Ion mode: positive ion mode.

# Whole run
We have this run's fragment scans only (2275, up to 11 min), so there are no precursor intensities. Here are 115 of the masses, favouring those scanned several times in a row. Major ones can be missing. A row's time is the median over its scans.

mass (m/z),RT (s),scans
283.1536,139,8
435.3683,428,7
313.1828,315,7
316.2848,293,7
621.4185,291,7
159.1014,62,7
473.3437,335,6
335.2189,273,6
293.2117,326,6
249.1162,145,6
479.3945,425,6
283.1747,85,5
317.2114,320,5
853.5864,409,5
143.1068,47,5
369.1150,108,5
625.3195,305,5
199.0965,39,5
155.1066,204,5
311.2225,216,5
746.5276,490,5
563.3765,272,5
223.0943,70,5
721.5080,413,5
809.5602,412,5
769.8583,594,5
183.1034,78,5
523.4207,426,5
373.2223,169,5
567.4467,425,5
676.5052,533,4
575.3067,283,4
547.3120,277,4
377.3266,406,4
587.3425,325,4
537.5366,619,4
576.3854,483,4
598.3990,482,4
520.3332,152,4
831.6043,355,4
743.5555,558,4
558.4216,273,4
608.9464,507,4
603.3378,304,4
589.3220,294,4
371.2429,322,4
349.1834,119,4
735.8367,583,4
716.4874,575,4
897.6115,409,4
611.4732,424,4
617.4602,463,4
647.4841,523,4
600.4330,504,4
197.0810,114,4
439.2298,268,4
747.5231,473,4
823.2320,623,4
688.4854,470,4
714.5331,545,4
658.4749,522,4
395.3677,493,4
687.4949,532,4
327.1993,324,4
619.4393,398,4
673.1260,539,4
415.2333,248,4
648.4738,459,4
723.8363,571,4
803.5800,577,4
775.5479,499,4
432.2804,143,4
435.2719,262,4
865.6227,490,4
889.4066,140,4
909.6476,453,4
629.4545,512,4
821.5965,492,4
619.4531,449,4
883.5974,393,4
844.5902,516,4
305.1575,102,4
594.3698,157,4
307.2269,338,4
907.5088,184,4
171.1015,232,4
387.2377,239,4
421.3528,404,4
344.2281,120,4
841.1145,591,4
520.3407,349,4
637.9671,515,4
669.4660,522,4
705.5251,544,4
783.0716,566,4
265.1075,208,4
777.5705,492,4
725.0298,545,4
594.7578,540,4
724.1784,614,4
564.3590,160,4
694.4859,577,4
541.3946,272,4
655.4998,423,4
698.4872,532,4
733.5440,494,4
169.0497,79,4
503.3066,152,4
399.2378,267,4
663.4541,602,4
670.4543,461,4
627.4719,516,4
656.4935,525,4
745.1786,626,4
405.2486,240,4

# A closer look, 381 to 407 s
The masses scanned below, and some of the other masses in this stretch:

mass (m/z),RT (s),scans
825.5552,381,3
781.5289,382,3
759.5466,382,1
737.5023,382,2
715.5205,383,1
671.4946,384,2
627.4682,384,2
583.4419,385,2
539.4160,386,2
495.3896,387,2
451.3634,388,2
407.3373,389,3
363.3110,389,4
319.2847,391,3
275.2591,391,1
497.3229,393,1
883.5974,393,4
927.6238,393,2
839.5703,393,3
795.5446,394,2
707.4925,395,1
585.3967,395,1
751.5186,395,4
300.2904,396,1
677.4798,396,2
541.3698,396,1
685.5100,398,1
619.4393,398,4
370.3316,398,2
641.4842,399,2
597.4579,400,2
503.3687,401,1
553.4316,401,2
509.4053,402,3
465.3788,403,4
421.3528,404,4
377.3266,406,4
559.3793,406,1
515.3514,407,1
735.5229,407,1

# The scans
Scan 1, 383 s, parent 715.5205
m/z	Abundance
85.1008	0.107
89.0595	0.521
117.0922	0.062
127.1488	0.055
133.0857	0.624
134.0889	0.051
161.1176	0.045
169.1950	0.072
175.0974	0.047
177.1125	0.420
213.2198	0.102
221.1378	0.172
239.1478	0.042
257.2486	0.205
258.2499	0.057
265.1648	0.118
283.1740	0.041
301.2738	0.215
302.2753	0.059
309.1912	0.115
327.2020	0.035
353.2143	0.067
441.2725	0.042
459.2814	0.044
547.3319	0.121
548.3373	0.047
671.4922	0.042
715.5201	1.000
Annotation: Ion C36H75O13+, likely [M+H]+ of C36H74O13; structure open. Likely class: Organooxygen compounds.
Peak formulas, by exact mass: 85.1008 = C6H13+; 89.0595 = C4H9O2+; 127.1488 = C9H19+; 133.0857 = C6H13O3+; 161.1176 = C8H17O3+; 169.1950 = C12H25+; 175.0974 = C8H15O4+; 177.1125 = C8H17O4+; 221.1378 = C10H21O5+; 239.1478 = C10H23O6+; 257.2486 = C16H33O2+; 265.1648 = C12H25O6+; 283.1740 = C12H27O7+; 301.2738 = C18H37O3+; 309.1912 = C14H29O7+; 327.2020 = C14H31O8+; 459.2814 = C20H43O11+; 547.3319 = C24H51O13+; 671.4922 = C34H71O12+; 715.5201 = precursor

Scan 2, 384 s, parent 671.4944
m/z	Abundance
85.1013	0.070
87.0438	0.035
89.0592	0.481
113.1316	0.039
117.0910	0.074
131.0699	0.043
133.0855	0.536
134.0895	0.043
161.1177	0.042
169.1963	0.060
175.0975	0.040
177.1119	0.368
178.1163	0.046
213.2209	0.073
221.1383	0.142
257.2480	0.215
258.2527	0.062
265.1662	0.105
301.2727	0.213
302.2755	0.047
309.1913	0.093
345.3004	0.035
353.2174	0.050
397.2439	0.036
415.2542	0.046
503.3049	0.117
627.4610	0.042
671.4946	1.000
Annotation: Ion C34H71O12+, likely [M+H]+ of C34H70O12; structure open. Likely class: Organooxygen compounds.
Ranked candidates for C34H70O12 [M+H]+: CCCCCCCCCCCCOCCOCCOCCOCCOCCOCCOCCOCCOCCOCCOCCO (0.45); none of these (0.55)
Peak formulas, by exact mass: 85.1013 = C6H13+; 87.0438 = C4H7O2+; 89.0592 = C4H9O2+; 113.1316 = C8H17+; 117.0910 = C6H13O2+; 131.0699 = C6H11O3+; 133.0855 = C6H13O3+; 161.1177 = C8H17O3+; 177.1119 = C8H17O4+; 213.2209 = C14H29O+; 221.1383 = C10H21O5+; 257.2480 = C16H33O2+; 301.2727 = C18H37O3+; 309.1913 = C14H29O7+; 345.3004 = C20H41O4+; 353.2174 = C16H33O8+; 397.2439 = C18H37O9+; 415.2542 = C18H39O10+; 503.3049 = C22H47O12+; 671.4946 = precursor

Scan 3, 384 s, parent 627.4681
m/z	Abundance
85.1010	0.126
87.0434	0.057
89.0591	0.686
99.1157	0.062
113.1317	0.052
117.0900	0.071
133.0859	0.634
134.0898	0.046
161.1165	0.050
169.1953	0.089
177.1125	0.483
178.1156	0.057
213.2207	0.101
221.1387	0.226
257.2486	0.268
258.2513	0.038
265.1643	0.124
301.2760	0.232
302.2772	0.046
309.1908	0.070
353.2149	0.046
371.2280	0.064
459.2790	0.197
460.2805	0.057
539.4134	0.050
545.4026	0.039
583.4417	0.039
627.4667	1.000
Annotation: Ion C32H67O11+, likely [M+H]+ of C32H66O11; structure open. Likely class: Organooxygen compounds.
Ranked candidates for C32H66O11 [M+H]+: CCCCCCCCCCCCOCCOCCOCCOCCOCCOCCOCCOCCOCCOCCO (0.46); none of these (0.54)
Peak formulas, by exact mass: 85.1010 = C6H13+; 87.0434 = C4H7O2+; 89.0591 = C4H9O2+; 113.1317 = C8H17+; 117.0900 = C6H13O2+; 133.0859 = C6H13O3+; 161.1165 = C8H17O3+; 169.1953 = C12H25+; 177.1125 = C8H17O4+; 213.2207 = C14H29O+; 221.1387 = C10H21O5+; 257.2486 = C16H33O2+; 265.1643 = C12H25O6+; 309.1908 = C14H29O7+; 371.2280 = C16H35O9+; 459.2790 = C20H43O11+; 539.4134 = C28H59O9+; 545.4026 = C30H57O8+; 583.4417 = C30H63O10+; 627.4667 = precursor

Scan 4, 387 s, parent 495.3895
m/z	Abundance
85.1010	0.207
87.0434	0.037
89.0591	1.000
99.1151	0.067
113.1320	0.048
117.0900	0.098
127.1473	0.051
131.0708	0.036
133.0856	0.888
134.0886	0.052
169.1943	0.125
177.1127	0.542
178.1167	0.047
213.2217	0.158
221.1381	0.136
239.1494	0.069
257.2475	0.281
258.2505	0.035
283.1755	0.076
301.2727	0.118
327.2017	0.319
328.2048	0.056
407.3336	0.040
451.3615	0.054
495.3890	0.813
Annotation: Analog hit: Laureth-5 | CCCCCCCCCCCCOCCOCCOCCOCCOCCO | [M+H]+ | delta +88.0524 | +C4H8O2. That gives C26H54O8 ([M+H]+). The scaffold is a hypothesis.
Peak formulas, by exact mass: 85.1010 = C6H13+; 89.0591 = C4H9O2+; 113.1320 = C8H17+; 117.0900 = C6H13O2+; 127.1473 = C9H19+; 133.0856 = C6H13O3+; 169.1943 = C12H25+; 177.1127 = C8H17O4+; 221.1381 = C10H21O5+; 239.1494 = C10H23O6+; 257.2475 = C16H33O2+; 283.1755 = C12H27O7+; 327.2017 = C14H31O8+; 495.3890 = precursor

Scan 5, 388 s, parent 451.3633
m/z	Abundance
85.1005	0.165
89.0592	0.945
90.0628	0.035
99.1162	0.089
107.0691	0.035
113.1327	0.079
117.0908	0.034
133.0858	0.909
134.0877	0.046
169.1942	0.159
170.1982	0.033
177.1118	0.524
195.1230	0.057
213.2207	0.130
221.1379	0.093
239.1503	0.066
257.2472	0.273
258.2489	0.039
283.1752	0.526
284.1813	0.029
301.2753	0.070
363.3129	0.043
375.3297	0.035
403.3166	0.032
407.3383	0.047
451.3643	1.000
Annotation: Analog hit: Laureth-5 | CCCCCCCCCCCCOCCOCCOCCOCCOCCO | [M+H]+ | delta +44.0262 | +C2H4O. That gives C24H50O7 ([M+H]+). Treat the relationship as a lead only.
Peak formulas, by exact mass: 85.1005 = C6H13+; 99.1162 = C7H15+; 113.1327 = C8H17+; 117.0908 = C6H13O2+; 169.1942 = C12H25+; 195.1230 = C8H19O5+; 213.2207 = C14H29O+; 283.1752 = C12H27O7+; 407.3383 = C22H47O6+; 451.3643 = precursor

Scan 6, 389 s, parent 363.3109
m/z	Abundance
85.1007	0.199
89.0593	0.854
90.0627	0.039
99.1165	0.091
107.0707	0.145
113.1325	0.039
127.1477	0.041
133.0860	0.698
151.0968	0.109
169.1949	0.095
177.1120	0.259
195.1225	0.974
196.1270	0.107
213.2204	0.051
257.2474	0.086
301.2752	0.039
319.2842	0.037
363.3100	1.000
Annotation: Level 3: C20H42O5 | [M+H]+ | 3,6,9,12-Tetraoxatetracosan-1-ol or isomer | CCCCCCCCCCCCOCCOCCOCCOCCO Chain, branch and double-bond positions are not determined.
Peak formulas, by exact mass: 151.0968 = C6H15O4+; 169.1949 = C12H25+; 195.1225 = C8H19O5+; 213.2204 = C14H29O+; 257.2474 = C16H33O2+; 319.2842 = C18H39O4+; 363.3100 = precursor

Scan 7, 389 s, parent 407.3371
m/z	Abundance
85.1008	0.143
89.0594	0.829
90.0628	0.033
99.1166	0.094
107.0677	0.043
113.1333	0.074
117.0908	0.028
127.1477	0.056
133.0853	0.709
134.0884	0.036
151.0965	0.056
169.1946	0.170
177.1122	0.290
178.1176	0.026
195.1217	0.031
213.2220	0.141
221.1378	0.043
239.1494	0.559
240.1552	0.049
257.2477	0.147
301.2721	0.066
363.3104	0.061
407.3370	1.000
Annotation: C22H46O6, seen as [M+H]+. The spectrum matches Laureth-5, C(CCCCCCCCC)CCOCCOCCOCCOCCOCCO (MSI level 2). Branching and double-bond position are not determined by this spectrum. Belongs to Organic oxygen compounds > Organooxygen compounds.
Peak formulas, by exact mass: 85.1008 = C6H13+; 99.1166 = C7H15+; 113.1333 = C8H17+; 117.0908 = C6H13O2+; 127.1477 = C9H19+; 151.0965 = C6H15O4+; 169.1946 = C12H25+; 239.1494 = C10H23O6+; 407.3370 = precursor

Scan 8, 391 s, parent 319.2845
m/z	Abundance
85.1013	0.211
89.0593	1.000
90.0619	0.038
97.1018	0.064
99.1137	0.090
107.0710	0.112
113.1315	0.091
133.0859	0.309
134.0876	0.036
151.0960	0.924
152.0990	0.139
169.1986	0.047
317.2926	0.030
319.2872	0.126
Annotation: [M+H]+ of C18H38O4. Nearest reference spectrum Triethylene Glycol Monododecyl Ether, CCCCCCCCCCCCOCCOCCOCCO; the fit is partial, so an isomer is as likely. The spectrum does not place double bonds or branches.
Peak formulas, by exact mass: 85.1013 = C6H13+; 97.1018 = C7H13+; 107.0710 = C4H11O3+; 113.1315 = C8H17+; 151.0960 = C6H15O4+; 319.2872 = precursor

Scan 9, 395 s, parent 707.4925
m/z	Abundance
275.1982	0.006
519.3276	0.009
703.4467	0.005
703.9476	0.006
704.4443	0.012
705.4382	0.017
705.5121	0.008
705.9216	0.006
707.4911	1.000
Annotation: Best ion formula, uncertain: C35H72NaO12+. Another ion of the same compound would help confirm this.

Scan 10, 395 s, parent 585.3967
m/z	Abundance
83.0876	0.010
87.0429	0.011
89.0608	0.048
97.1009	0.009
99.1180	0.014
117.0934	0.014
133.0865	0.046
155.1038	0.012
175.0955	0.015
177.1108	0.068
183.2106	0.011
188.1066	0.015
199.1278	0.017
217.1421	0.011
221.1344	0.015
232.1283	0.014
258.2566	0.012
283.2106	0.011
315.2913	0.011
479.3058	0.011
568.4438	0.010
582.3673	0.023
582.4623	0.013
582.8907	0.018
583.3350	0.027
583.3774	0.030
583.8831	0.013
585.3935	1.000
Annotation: By mass alone: 133.0865 C6H13O3+, 97.1009 C7H13+. Possible markers: 133.0865 (polyethylene glycol unit). No formula scored well. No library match.

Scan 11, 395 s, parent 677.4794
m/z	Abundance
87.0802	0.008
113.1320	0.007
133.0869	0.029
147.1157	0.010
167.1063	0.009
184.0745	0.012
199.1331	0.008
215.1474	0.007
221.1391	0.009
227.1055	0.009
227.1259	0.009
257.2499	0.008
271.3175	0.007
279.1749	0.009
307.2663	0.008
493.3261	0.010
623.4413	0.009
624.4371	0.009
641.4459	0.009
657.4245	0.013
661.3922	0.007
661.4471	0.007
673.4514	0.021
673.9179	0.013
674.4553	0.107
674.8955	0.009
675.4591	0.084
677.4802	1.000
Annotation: Best ion formula, uncertain: C34H70NaO11+. Another ion of the same compound would help confirm this.

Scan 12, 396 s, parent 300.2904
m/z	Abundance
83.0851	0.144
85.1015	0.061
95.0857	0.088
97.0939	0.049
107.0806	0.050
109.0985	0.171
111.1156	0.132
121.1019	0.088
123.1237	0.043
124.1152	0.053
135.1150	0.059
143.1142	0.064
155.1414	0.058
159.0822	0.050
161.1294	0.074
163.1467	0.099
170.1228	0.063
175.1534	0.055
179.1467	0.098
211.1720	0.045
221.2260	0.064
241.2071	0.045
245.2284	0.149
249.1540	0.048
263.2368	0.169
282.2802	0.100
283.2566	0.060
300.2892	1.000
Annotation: Best ion formula, uncertain: C18H38NO2+.

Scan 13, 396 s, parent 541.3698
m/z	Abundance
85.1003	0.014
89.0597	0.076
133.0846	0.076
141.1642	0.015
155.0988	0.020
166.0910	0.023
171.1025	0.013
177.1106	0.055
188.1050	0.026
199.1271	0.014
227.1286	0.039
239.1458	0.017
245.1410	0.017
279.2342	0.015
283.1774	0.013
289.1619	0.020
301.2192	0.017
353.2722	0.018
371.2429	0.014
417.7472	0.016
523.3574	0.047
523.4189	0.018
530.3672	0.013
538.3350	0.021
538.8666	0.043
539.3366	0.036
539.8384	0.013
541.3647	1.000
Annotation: By mass alone: 141.1642 C10H21+, 89.0597 C4H9O2+. Possible markers: 89.0597 (polyethylene glycol unit). No formula scored well. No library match.

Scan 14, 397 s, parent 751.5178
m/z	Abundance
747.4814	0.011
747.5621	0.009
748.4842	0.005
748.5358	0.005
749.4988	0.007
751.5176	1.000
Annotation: Best ion formula, uncertain: C37H76NaO13+. Another ion of the same compound would help confirm this.

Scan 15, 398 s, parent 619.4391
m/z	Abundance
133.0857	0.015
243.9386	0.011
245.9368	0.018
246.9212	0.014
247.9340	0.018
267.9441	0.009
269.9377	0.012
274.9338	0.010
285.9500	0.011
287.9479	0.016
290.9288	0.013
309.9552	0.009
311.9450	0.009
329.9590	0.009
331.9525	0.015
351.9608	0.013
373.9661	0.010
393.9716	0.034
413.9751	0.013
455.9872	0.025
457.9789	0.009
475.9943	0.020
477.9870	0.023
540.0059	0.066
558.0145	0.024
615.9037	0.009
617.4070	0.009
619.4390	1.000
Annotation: Ion formula C31H64NaO10+; adduct and structure open. Another ion of the same compound would help confirm this.

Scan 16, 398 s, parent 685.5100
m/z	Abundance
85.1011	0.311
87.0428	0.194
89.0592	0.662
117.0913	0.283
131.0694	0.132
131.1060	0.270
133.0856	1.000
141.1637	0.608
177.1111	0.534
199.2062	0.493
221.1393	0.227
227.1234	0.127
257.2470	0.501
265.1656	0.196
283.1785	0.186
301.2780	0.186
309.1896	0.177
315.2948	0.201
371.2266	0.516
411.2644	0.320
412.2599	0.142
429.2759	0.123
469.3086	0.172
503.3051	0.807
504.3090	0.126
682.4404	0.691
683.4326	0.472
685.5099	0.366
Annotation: Ion C35H73O12+, likely [M+H]+ of C35H72O12; structure open. Likely class: Organooxygen compounds.
Ranked candidates for C35H72O12 [M+H]+: CCCCCCCCCCCCCOCCOCCOCCOCCOCCOCCOCCOCCOCCOCCOCCO (0.38); none of these (0.62)
Peak formulas, by exact mass: 85.1011 = C6H13+; 89.0592 = C4H9O2+; 117.0913 = C6H13O2+; 131.0694 = C6H11O3+; 131.1060 = C7H15O2+; 133.0856 = C6H13O3+; 141.1637 = C10H21+; 177.1111 = C8H17O4+; 199.2062 = C13H27O+; 221.1393 = C10H21O5+; 257.2470 = C16H33O2+; 265.1656 = C12H25O6+; 309.1896 = C14H29O7+; 371.2266 = C16H35O9+; 503.3051 = C22H47O12+; 685.5099 = precursor

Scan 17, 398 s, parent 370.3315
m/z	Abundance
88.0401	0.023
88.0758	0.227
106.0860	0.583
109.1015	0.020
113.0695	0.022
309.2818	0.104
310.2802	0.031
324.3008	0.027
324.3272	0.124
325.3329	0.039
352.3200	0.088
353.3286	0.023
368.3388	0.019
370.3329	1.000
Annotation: A weak lead: FA 18:1 amide of diethanolamine, C22H43NO3, [M+H]+.
Peak formulas, by exact mass: 88.0758 = C4H10NO+; 106.0860 = C4H12NO2+; 324.3272 = C21H42NO+; 352.3200 = C22H42NO2+; 370.3329 = precursor

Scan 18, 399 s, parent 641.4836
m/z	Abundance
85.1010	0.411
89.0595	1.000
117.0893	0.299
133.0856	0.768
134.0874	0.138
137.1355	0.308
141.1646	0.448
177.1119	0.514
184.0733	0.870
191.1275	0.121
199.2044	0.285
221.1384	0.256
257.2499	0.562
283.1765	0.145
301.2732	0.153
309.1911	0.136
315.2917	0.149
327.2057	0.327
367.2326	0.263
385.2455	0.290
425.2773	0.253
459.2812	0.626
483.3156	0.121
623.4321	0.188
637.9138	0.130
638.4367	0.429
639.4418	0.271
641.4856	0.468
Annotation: By mass alone: 89.0595 C4H9O2+, 85.1010 C6H13+. Possible markers: 89.0595 (polyethylene glycol unit). No formula scored well. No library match.

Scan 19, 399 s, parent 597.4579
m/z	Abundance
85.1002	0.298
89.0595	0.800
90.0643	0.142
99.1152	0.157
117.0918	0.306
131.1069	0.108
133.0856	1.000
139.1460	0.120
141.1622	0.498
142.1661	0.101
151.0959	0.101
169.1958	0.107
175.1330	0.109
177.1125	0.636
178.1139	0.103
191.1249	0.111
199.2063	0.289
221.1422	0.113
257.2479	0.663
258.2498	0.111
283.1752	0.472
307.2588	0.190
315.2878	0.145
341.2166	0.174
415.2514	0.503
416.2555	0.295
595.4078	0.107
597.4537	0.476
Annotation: Ion C31H65O10+, likely [M+H]+ of C31H64O10; structure open. A better scan would help confirm this.
Ranked candidates for C31H64O10 [M+H]+: CCCCCCCCCCCCCOCCOCCOCCOCCOCCOCCOCCOCCOCCO (0.18); none of these (0.82)
Peak formulas, by exact mass: 85.1002 = C6H13+; 89.0595 = C4H9O2+; 117.0918 = C6H13O2+; 131.1069 = C7H15O2+; 133.0856 = C6H13O3+; 151.0959 = C6H15O4+; 169.1958 = C12H25+; 175.1330 = C9H19O3+; 177.1125 = C8H17O4+; 199.2063 = C13H27O+; 257.2479 = C16H33O2+; 283.1752 = C12H27O7+; 341.2166 = C15H33O8+; 597.4537 = precursor

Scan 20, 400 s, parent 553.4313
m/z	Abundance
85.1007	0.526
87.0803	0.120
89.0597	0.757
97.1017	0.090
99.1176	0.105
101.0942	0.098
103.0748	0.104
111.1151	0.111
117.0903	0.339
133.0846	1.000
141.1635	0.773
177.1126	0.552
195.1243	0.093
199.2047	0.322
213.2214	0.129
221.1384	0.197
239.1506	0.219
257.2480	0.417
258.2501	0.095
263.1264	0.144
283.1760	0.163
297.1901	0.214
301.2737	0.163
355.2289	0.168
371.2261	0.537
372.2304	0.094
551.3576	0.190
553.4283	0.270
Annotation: Ion C29H61O9+, likely [M+H]+ of C29H60O9; structure open. Likely class: Organooxygen compounds.
Ranked candidates for C29H60O9 [M+H]+: CCCCCCCCCCOCC(C)OCC(C)OCC(C)OCCOCCOCCOCCOCCO (in silico) (0.17); none of these (0.83)
Peak formulas, by exact mass: 85.1007 = C6H13+; 87.0803 = C5H11O+; 89.0597 = C4H9O2+; 97.1017 = C7H13+; 99.1176 = C7H15+; 103.0748 = C5H11O2+; 117.0903 = C6H13O2+; 141.1635 = C10H21+; 177.1126 = C8H17O4+; 199.2047 = C13H27O+; 213.2214 = C14H29O+; 221.1384 = C10H21O5+; 257.2480 = C16H33O2+; 283.1760 = C12H27O7+; 297.1901 = C13H29O7+; 301.2737 = C18H37O3+; 371.2261 = C16H35O9+; 553.4283 = precursor

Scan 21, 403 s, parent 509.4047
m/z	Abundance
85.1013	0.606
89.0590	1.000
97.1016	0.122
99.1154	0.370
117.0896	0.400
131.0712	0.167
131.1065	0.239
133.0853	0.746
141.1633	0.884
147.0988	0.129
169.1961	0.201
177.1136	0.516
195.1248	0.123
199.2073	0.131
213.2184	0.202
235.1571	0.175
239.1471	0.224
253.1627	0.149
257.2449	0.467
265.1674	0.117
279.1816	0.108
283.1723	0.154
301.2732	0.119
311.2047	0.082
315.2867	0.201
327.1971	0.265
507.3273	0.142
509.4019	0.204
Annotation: Ion C27H57O8+, likely [M+H]+ of C27H56O8; structure open.

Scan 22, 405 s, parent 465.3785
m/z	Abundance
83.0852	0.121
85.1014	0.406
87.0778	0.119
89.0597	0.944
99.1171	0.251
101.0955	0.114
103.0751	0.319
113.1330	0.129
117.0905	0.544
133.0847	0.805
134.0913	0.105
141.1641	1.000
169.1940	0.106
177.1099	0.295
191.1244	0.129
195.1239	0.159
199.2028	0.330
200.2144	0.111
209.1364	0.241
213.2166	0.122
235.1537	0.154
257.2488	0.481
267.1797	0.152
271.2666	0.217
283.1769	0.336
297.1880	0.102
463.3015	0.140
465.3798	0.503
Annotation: Ion C25H53O7+, likely [M+H]+ of C25H52O7; structure open. Likely class: Organooxygen compounds.
Ranked candidates for C25H52O7 [M+H]+: CCCCCCCCCCOCC(C)OCC(C)OCC(C)OCCOCCOCCO (in silico) (0.06); CCCCCCCCCCCCCOCCOCCOCCOCCOCCOCCO (0.05); none of these (0.89)
Peak formulas, by exact mass: 83.0852 = C6H11+; 85.1014 = C6H13+; 99.1171 = C7H15+; 101.0955 = C6H13O+; 103.0751 = C5H11O2+; 113.1330 = C8H17+; 117.0905 = C6H13O2+; 141.1641 = C10H21+; 235.1537 = C11H23O5+; 267.1797 = C12H27O6+; 465.3798 = precursor

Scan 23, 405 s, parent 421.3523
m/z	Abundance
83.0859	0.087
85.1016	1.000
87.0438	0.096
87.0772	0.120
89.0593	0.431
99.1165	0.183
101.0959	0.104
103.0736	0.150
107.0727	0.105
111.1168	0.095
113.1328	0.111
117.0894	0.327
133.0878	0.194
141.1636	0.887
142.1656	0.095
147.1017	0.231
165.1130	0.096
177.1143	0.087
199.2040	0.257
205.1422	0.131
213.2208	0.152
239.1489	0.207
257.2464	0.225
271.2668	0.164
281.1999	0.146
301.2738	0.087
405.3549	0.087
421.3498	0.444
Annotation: Ion C23H49O6+, likely [M+H]+ of C23H48O6; structure open.
Ranked candidates for C23H48O6 [M+H]+: CCCCCCCCCCOCC(C)OCC(C)OCC(C)OCCOCCO (in silico) (0.10); none of these (0.90)
Peak formulas, by exact mass: 83.0859 = C6H11+; 85.1016 = C6H13+; 87.0438 = C4H7O2+; 99.1165 = C7H15+; 101.0959 = C6H13O+; 111.1168 = C8H15+; 113.1328 = C8H17+; 141.1636 = C10H21+; 147.1017 = C7H15O3+; 165.1130 = C7H17O4+; 213.2208 = C14H29O+; 239.1489 = C10H23O6+; 257.2464 = C16H33O2+; 301.2738 = C18H37O3+; 421.3498 = precursor

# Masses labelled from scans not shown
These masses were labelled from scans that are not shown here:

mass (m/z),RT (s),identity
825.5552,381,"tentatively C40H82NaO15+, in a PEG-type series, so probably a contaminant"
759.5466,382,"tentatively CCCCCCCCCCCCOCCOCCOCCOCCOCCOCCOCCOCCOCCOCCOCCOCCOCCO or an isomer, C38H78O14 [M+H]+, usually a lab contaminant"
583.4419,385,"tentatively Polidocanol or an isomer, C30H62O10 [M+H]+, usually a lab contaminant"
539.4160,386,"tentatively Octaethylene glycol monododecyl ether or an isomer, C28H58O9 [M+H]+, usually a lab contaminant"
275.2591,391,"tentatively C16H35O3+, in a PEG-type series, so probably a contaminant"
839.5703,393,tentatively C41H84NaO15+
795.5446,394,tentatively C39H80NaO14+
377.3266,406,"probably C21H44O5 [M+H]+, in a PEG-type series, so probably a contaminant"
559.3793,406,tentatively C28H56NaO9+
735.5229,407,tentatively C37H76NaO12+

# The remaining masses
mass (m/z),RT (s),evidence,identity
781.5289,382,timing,"probably [M+Na]+ of the molecule that gives 759.5466 (C38H78O14), usually a lab contaminant"
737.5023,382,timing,"probably [M+Na]+ of the molecule that gives 715.5205 (C36H74O13), in a PEG-type series, so probably a contaminant"
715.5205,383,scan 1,"probably C36H74O13 [M+H]+, in a PEG-type series, so probably a contaminant"
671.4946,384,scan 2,"probably C34H70O12 [M+H]+, in a PEG-type series, so probably a contaminant"
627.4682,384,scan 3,"probably C32H66O11 [M+H]+, in a PEG-type series, so probably a contaminant"
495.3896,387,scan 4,"probably C26H54O8 [M+H]+, in a PEG-type series, so probably a contaminant"
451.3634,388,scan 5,"probably C24H50O7 [M+H]+, in a PEG-type series, so probably a contaminant"
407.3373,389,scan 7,"putatively Laureth-5 or an isomer, C22H46O6 [M+H]+, usually a lab contaminant"
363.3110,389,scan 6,"tentatively 3,6,9,12-Tetraoxatetracosan-1-ol or an isomer, C20H42O5 [M+H]+, usually a lab contaminant"
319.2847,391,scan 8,"tentatively Triethylene Glycol Monododecyl Ether or an isomer, C18H38O4 [M+H]+, usually a lab contaminant"
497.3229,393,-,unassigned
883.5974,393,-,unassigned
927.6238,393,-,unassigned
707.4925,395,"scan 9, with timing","probably [M+Na]+ of the molecule that gives 685.5100 (C35H72O12), in a PEG-type series, so probably a contaminant"
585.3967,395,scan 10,unassigned
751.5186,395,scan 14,tentatively C37H76NaO13+
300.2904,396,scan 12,tentatively C18H38NO2+
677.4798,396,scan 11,tentatively C34H70NaO11+
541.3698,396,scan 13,unassigned
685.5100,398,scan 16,"probably C35H72O12 [M+H]+, in a PEG-type series, so probably a contaminant"
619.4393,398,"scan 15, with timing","probably [M+Na]+ of the molecule that gives 597.4579 (C31H64O10), in a PEG-type series, so probably a contaminant"
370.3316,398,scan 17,"tentatively FA 18:1 amide of diethanolamine, C22H43NO3 [M+H]+, usually a lab contaminant"
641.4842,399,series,"likely a PEG-type polymer or detergent, one of a series with steps of C2H4O"
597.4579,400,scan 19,"probably C31H64O10 [M+H]+, in a PEG-type series, so probably a contaminant"
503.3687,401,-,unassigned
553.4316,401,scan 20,"probably C29H60O9 [M+H]+, in a PEG-type series, so probably a contaminant"
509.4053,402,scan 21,"probably C27H56O8 [M+H]+, in a PEG-type series, so probably a contaminant"
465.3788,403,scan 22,"probably C25H52O7 [M+H]+, in a PEG-type series, so probably a contaminant"
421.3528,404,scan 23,"probably C23H48O6 [M+H]+, in a PEG-type series, so probably a contaminant"
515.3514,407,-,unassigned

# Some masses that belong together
- At 382 s, 2 masses probably come from one molecule, tentatively CCCCCCCCCCCCOCCOCCOCCOCCOCCOCCOCCOCCOCCOCCOCCOCCOCCO or an isomer (C38H78O14), usually a lab contaminant: 759.5466 [M+H]+ and 781.5289 [M+Na]+.
- At 383 s, 2 masses probably come from one molecule, C36H74O13, in a PEG-type series, so probably a contaminant: 715.5205 [M+H]+ and 737.5023 [M+Na]+.
- At 398 s, 2 masses probably come from one molecule, C35H72O12, in a PEG-type series, so probably a contaminant: 685.5100 [M+H]+ and 707.4925 [M+Na]+.
- At 400 s, 2 masses probably come from one molecule, C31H64O10, in a PEG-type series, so probably a contaminant: 597.4579 [M+H]+ and 619.4393 [M+Na]+.